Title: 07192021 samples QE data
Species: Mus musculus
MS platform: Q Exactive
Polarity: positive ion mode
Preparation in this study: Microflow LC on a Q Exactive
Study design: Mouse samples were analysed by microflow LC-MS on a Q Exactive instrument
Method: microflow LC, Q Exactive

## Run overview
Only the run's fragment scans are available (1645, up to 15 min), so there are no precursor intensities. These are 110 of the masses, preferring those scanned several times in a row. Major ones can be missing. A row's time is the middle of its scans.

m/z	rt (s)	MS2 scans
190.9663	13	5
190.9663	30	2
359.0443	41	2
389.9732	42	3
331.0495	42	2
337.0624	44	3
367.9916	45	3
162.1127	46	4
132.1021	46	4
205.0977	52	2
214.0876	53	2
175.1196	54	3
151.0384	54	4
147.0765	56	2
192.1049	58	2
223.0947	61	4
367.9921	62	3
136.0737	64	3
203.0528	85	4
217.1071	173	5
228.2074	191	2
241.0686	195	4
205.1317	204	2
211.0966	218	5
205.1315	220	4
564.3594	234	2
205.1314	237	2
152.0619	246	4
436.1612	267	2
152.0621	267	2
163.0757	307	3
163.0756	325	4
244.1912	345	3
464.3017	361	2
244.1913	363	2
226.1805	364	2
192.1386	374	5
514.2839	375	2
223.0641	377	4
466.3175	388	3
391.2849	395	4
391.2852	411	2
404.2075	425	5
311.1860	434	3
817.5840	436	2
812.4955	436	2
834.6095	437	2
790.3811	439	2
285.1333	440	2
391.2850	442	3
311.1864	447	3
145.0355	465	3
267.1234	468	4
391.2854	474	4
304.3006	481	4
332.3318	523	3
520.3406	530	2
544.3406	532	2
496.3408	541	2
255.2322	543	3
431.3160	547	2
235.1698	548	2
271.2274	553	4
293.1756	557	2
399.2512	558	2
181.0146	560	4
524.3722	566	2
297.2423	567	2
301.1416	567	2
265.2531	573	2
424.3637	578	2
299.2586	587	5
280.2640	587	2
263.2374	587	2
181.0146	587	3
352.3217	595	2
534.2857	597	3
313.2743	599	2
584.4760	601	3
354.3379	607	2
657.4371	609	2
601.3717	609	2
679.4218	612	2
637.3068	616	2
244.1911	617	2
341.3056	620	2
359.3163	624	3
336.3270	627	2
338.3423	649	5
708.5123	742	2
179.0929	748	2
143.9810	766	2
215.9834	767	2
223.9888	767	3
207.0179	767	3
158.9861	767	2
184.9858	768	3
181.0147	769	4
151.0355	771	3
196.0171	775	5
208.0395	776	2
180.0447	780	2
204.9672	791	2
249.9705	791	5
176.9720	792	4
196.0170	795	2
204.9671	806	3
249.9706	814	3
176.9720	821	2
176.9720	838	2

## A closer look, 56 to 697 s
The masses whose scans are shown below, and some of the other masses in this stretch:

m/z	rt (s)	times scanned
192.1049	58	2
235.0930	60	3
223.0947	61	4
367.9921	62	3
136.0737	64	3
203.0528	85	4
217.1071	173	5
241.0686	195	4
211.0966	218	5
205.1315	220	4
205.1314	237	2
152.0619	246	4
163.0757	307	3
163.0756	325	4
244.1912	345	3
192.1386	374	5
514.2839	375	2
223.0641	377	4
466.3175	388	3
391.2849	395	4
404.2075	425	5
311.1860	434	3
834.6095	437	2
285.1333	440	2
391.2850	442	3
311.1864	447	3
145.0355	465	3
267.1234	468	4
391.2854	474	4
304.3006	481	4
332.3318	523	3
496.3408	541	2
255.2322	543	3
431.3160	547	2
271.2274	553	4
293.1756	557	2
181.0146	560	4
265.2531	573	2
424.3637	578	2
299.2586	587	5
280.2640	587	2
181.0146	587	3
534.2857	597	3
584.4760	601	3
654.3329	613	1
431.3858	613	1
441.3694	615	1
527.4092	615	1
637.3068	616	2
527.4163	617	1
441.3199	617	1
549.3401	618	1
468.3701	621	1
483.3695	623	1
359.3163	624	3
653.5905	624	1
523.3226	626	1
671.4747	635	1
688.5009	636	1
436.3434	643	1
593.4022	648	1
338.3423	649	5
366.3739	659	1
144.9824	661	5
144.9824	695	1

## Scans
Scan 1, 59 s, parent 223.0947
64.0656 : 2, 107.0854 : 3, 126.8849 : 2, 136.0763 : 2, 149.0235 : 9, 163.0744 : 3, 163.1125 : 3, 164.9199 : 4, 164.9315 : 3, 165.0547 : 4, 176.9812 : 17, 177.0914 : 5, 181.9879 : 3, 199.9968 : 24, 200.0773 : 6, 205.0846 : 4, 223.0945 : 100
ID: Tentative composition C10H16NaO4+. This spectrum alone may not be enough to confirm it.

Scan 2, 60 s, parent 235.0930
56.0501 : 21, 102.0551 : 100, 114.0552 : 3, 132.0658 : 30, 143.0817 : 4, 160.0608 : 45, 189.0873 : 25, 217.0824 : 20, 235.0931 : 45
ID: Likely Ethylenediaminetriacetic acid, O=C(O)CNCCN(CC(=O)O)CC(=O)O (C8H14N2O6, [M+H]+). Class: Carboxylic acids and derivatives.
Structure candidates for C8H14N2O6 [M+H]+, most likely first:
- Ethylenediaminetriacetic acid, O=C(O)CNCCN(CC(=O)O)CC(=O)O 0.71
- something else 0.29
Peak formulas, by exact mass:
- 56.0501 C3H6N+
- 102.0551 C4H8NO2+ (piece *CCNCC(=O)O)
- 132.0658 C5H10NO3+
- 160.0608 C6H10NO4+ (piece *CCN(CC(=O)O)CC(=O)O)
- 189.0873 C7H13N2O4+
- 217.0824 C8H13N2O5+
- 235.0931 C8H15N2O6+ precursor

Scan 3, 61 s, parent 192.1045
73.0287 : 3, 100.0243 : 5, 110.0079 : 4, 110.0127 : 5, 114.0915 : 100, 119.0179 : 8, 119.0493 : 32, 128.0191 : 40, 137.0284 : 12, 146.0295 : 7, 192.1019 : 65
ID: Tentative composition C11H14NO2+.

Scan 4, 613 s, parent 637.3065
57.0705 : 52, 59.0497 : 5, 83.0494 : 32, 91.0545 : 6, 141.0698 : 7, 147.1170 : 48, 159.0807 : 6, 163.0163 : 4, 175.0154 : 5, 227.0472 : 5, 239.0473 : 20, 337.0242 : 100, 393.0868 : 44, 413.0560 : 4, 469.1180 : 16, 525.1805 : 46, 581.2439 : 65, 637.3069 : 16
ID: Tentative composition C33H51O8P2+.
Structure candidates for C33H50O8P2 [M+H]+, most likely first:
- CC(C)(C)c1ccc(OP2(=O)OCC3(CO2)COP(=O)(Oc2ccc(C(C)(C)C)cc2C(C)(C)C)OC3)c(C(C)(C)C)c1 0.49
- something else 0.51
Peak formulas, by exact mass:
- 57.0705 C4H9+
- 59.0497 C3H7O+
- 83.0494 C5H7O+
- 91.0545 C7H7+
- 141.0698 C11H9+
- 147.1170 C11H15+
- 159.0807 C11H11O+
- 163.0163 C5H8O4P+
- 175.0154 C6H8O4P+
- 227.0472 C10H12O4P+
- 239.0473 C11H12O4P+
- 337.0242 C11H15O8P2+
- 393.0868 C15H23O8P2+
- 413.0560 C17H19O8P2+
- 469.1180 C21H27O8P2+
- 525.1805 C25H35O8P2+
- 581.2439 C29H43O8P2+
- 637.3069 C33H51O8P2+ precursor

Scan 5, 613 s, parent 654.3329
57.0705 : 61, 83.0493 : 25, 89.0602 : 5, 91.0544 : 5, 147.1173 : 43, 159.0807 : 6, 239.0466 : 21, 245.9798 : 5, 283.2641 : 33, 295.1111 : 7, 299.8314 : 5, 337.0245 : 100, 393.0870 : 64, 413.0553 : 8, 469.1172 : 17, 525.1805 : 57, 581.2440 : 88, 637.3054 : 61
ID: Tentative composition C33H54NO8P2+.
Structure candidates for C33H50O8P2 [M+NH4]+, most likely first:
- CC(C)(C)c1ccc(OP2(=O)OCC3(CO2)COP(=O)(Oc2ccc(C(C)(C)C)cc2C(C)(C)C)OC3)c(C(C)(C)C)c1 0.51
- something else 0.49
Peak formulas, by exact mass:
- 57.0705 C4H9+
- 83.0493 C5H7O+
- 91.0544 C7H7+
- 147.1173 C11H15+
- 159.0807 C11H11O+
- 239.0466 C11H12O4P+
- 283.2641 C18H35O2+
- 337.0245 C11H15O8P2+
- 393.0870 C15H23O8P2+
- 413.0553 C17H19O8P2+
- 469.1172 C21H27O8P2+
- 525.1805 C25H35O8P2+
- 581.2440 C29H43O8P2+
- 637.3054 C33H51O8P2+

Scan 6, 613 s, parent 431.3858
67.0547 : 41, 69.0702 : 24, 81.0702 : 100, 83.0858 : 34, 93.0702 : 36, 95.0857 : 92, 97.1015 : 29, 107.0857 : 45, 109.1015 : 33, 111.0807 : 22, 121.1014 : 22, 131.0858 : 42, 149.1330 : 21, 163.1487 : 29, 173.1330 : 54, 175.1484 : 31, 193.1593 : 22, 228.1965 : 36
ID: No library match. Ranked ion formulas (unconfirmed): C24H51N2O4+, score 0.25.

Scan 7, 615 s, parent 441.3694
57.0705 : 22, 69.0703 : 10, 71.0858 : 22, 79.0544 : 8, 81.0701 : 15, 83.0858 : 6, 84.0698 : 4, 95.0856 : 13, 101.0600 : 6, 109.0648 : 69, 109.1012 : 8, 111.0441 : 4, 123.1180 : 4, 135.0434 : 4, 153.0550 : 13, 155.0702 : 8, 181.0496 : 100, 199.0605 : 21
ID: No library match. No formula scored well.

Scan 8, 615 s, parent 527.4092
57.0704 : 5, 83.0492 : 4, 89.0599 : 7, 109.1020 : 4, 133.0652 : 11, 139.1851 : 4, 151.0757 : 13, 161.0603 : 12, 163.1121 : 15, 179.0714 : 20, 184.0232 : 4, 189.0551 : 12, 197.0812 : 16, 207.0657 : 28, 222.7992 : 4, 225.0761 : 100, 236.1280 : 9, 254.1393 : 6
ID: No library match. No formula scored well.

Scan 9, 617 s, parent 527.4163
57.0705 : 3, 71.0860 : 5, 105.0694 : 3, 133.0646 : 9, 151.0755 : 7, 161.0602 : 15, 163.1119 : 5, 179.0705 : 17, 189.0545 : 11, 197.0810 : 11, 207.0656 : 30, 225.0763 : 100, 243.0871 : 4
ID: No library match. No formula scored well.

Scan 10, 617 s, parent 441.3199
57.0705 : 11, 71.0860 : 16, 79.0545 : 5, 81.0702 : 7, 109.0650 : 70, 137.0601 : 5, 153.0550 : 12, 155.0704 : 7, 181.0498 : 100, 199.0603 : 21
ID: Tentative composition C25H45O6+.
Structure candidates for C25H44O6 [M+H]+, most likely first:
- 3,4-bis(2-ethylhexoxycarbonyl)cyclohexane-1-carboxylic acid, CCCCC(CC)COC(=O)C1CCC(C(=O)O)CC1C(=O)OCC(CC)CCCC 0.09
- 3,5-bis(2-ethylhexoxycarbonyl)cyclohexane-1-carboxylic acid, CCCCC(CC)COC(=O)C1CC(C(=O)O)CC(C(=O)OCC(CC)CCCC)C1 0.05
- 2,5-bis(2-ethylhexoxycarbonyl)cyclohexane-1-carboxylic acid, CCCCC(CC)COC(=O)C1CCC(C(=O)OCC(CC)CCCC)C(C(=O)O)C1 0.05
- CC(C)CCCCCOC(=O)C1CCC(C(=O)O)CC1C(=O)OCCCCCC(C)C 0.04
- 3,4-bis(octoxycarbonyl)cyclohexane-1-carboxylic acid, CCCCCCCCOC(=O)C1CCC(C(=O)O)CC1C(=O)OCCCCCCCC 0.03
- something else 0.74
Peak formulas, by exact mass:
- 57.0705 C4H9+
- 71.0860 C5H11+
- 79.0545 C6H7+
- 81.0702 C6H9+
- 109.0650 C7H9O+
- 137.0601 C8H9O2+
- 153.0550 C8H9O3+
- 155.0704 C8H11O3+
- 181.0498 C9H9O4+
- 199.0603 C9H11O5+

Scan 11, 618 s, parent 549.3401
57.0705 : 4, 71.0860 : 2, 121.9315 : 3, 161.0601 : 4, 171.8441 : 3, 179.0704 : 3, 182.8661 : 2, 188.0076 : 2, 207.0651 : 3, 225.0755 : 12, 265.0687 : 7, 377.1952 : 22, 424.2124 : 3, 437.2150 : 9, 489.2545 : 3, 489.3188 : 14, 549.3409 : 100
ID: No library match. Ranked ion formulas (unconfirmed): C29H50NaO8+, score 0.53. The first would be C29H50O8 as [M+Na]+. Under C29H50NaO8+: peaks explained: 489.3188 C27H46NaO6+, 437.2150 C21H34NaO8+, 377.1952 C19H30NaO6+, 265.0687 C11H14NaO6+, 225.0755 C11H13O5+, 207.0651 C11H11O4+, 179.0704 C10H11O3+, 161.0601 C10H9O2+, 71.0860 C5H11+, 57.0705 C4H9+. Precursor loses C2H4O2 to 489.3188.

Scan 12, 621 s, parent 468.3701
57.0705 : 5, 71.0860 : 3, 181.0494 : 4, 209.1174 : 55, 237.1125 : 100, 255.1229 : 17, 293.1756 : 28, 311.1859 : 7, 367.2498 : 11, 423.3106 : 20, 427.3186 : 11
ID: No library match. Ranked ion formulas (unconfirmed): C27H50NO5+, score 0.63. Under C27H50NO5+: assigned ions: 423.3106 C25H43O5+, 367.2498 C21H35O5+, 311.1859 C17H27O5+, 255.1229 C13H19O5+, 237.1125 C13H17O4+, 209.1174 C12H17O3+, 57.0705 C4H9+.

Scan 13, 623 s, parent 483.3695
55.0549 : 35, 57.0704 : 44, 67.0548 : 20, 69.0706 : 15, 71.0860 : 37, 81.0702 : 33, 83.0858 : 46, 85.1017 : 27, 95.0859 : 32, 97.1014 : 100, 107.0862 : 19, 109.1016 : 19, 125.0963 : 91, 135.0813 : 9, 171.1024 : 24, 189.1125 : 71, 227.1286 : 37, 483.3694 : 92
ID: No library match. Ranked ion formulas (unconfirmed): C28H51O6+, score 0.77. The first would be C28H50O6 as [M+H]+. Under C28H51O6+: peaks explained: 227.1286 C12H19O4+, 189.1125 C9H17O4+, 171.1024 C9H15O3+, 135.0813 C9H11O+, 125.0963 C8H13O+, 109.1016 C8H13+, 107.0862 C8H11+, 97.1014 C7H13+, 95.0859 C7H11+, 85.1017 C6H13+, 83.0858 C6H11+, 81.0702 C6H9+, 71.0860 C5H11+, 69.0706 C5H9+, 67.0548 C5H7+, 57.0704 C4H9+, 55.0549 C4H7+.

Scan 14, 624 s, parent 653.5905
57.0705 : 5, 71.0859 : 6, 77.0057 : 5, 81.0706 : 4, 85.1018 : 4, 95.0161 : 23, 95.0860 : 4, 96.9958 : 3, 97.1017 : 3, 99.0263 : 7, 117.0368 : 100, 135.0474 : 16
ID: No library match. Ranked ion formulas (unconfirmed): C41H81O3S+, score 0.28.

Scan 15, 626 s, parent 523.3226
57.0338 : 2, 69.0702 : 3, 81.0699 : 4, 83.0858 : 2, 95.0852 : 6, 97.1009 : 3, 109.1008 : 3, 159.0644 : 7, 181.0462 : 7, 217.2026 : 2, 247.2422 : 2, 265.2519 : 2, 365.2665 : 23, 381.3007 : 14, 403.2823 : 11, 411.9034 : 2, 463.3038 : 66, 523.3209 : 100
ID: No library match. No formula scored well.

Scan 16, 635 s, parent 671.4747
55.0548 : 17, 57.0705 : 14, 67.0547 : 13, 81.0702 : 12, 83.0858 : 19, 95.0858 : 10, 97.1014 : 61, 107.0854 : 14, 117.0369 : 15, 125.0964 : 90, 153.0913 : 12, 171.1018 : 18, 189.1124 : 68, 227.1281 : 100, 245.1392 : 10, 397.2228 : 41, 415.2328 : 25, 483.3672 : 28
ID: Tentative composition C37H67O10+.
Peak formulas, by exact mass:
- 55.0548 C4H7+
- 57.0705 C4H9+
- 67.0547 C5H7+
- 81.0702 C6H9+
- 83.0858 C6H11+
- 95.0858 C7H11+
- 97.1014 C7H13+
- 107.0854 C8H11+
- 125.0964 C8H13O+
- 153.0913 C9H13O2+
- 171.1018 C9H15O3+
- 189.1124 C9H17O4+
- 227.1281 C12H19O4+
- 245.1392 C12H21O5+
- 397.2228 C21H33O7+
- 415.2328 C21H35O8+

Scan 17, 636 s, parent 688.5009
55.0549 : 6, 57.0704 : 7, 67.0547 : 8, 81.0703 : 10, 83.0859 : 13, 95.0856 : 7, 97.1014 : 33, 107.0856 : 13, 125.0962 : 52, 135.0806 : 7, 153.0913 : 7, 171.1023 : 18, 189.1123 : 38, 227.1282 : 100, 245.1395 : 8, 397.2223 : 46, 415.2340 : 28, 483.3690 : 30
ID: Tentative composition C37H70NO10+.
Peak formulas, by exact mass:
- 55.0549 C4H7+
- 57.0704 C4H9+
- 67.0547 C5H7+
- 81.0703 C6H9+
- 83.0859 C6H11+
- 95.0856 C7H11+
- 97.1014 C7H13+
- 107.0856 C8H11+
- 125.0962 C8H13O+
- 135.0806 C9H11O+
- 153.0913 C9H13O2+
- 171.1023 C9H15O3+
- 189.1123 C9H17O4+
- 227.1282 C12H19O4+
- 245.1395 C12H21O5+
- 415.2340 C21H35O8+
- 483.3690 C28H51O6+

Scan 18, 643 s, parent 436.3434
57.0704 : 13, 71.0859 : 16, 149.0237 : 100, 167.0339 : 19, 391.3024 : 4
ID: C26H46NO4+; most likely C26H42O4 as [M+NH4]+. No structure assigned. Class: Benzene and substituted derivatives.
Structure candidates for C26H42O4 [M+NH4]+, most likely first:
- Dinonyl phthalate, CCCCCCCCCOC(=O)c1ccccc1C(=O)OCCCCCCCCC 0.11
- Octyl decyl phthalate, CCCCCCCCCCOC(=O)c1ccccc1C(=O)OCCCCCCCC 0.05
- 1-O-heptyl 2-O-undecyl benzene-1,2-dicarboxylate, CCCCCCCCCCCOC(=O)c1ccccc1C(=O)OCCCCCCC 0.04
- bis(2-ethylheptyl) benzene-1,2-dicarboxylate, CCCCCC(CC)COC(=O)c1ccccc1C(=O)OCC(CC)CCCCC 0.03
- something else 0.77
Peak formulas, by exact mass:
- 57.0704 C4H9+
- 71.0859 C5H11+
- 149.0237 C8H5O3+
- 167.0339 C8H7O4+

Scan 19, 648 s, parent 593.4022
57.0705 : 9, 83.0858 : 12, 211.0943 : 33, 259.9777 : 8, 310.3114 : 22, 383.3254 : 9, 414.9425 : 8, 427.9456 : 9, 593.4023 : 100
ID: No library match. No formula scored well.

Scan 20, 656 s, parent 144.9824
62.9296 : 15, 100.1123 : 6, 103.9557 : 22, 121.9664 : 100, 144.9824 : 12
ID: Reads as inorganic or metal-containing ion.

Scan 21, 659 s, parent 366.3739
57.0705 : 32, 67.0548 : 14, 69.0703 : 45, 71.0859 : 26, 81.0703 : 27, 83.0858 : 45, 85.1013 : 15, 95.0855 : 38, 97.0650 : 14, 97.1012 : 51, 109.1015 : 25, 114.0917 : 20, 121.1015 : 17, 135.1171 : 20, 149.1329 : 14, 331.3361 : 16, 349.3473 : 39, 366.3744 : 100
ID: C24H48NO+; most likely C24H47NO as [M+H]+. No structure assigned. Class: Fatty Acyls.
Peak formulas, by exact mass:
- 57.0705 C4H9+
- 67.0548 C5H7+
- 69.0703 C5H9+
- 71.0859 C5H11+
- 81.0703 C6H9+
- 83.0858 C6H11+
- 85.1013 C6H13+
- 95.0855 C7H11+
- 97.0650 C6H9O+
- 97.1012 C7H13+
- 109.1015 C8H13+
- 114.0917 C6H12NO+
- 121.1015 C9H13+
- 135.1171 C10H15+
- 149.1329 C11H17+
- 331.3361 C24H43+
- 349.3473 C24H45O+
- 366.3744 C24H48NO+ precursor

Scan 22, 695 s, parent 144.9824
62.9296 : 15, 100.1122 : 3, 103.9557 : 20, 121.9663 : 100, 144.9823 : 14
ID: Reads as inorganic or metal-containing ion.

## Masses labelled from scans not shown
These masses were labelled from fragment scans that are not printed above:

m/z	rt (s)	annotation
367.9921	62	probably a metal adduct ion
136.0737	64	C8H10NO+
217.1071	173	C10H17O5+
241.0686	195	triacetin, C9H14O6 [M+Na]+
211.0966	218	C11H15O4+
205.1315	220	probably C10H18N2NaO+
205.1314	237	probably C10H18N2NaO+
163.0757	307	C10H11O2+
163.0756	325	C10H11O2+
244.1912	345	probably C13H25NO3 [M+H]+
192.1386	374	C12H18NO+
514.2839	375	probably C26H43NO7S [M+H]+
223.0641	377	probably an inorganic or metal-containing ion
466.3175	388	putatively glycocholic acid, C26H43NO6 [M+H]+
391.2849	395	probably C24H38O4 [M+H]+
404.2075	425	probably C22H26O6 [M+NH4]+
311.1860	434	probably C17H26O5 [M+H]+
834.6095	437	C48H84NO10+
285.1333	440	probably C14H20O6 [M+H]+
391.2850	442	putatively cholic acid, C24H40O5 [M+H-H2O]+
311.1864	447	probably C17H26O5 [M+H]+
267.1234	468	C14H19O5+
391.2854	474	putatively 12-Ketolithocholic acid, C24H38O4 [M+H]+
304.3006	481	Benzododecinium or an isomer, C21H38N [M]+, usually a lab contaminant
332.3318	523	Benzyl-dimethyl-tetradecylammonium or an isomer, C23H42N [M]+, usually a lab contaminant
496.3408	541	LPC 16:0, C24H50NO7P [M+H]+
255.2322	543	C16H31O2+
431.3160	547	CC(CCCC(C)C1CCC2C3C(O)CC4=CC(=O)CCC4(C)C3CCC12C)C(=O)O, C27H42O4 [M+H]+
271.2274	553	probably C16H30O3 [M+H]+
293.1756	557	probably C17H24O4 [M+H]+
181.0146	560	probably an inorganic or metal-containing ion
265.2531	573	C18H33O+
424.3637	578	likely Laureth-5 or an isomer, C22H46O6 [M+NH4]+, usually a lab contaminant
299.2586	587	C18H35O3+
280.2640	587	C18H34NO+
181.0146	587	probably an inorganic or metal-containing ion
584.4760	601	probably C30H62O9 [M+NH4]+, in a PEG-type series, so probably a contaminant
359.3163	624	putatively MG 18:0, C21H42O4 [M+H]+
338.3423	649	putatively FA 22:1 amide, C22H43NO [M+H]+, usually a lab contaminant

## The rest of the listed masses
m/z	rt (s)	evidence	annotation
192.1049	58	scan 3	tentatively C11H14NO2+
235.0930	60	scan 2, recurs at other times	likely Ethylenediaminetriacetic acid, C8H14N2O6 [M+H]+ (perhaps background, or a peak's tail)
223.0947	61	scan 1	tentatively C10H16NaO4+
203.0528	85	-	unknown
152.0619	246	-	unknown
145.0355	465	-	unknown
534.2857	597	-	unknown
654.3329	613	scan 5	tentatively C33H54NO8P2+
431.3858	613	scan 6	unknown
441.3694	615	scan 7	unknown
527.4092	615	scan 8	unknown
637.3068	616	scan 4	tentatively C33H51O8P2+
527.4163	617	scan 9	unknown
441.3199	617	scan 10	tentatively C25H45O6+
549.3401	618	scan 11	unknown
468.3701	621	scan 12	unknown
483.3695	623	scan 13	unknown
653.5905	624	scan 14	unknown
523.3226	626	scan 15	unknown
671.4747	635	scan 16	tentatively C37H67O10+
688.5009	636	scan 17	tentatively C37H70NO10+
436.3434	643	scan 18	probably C26H42O4 [M+NH4]+
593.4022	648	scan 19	unknown
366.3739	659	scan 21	probably C24H47NO [M+H]+
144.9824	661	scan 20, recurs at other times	probably an inorganic or metal-containing ion (perhaps background, or a peak's tail)
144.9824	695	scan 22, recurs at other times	probably an inorganic or metal-containing ion (perhaps background, or a peak's tail)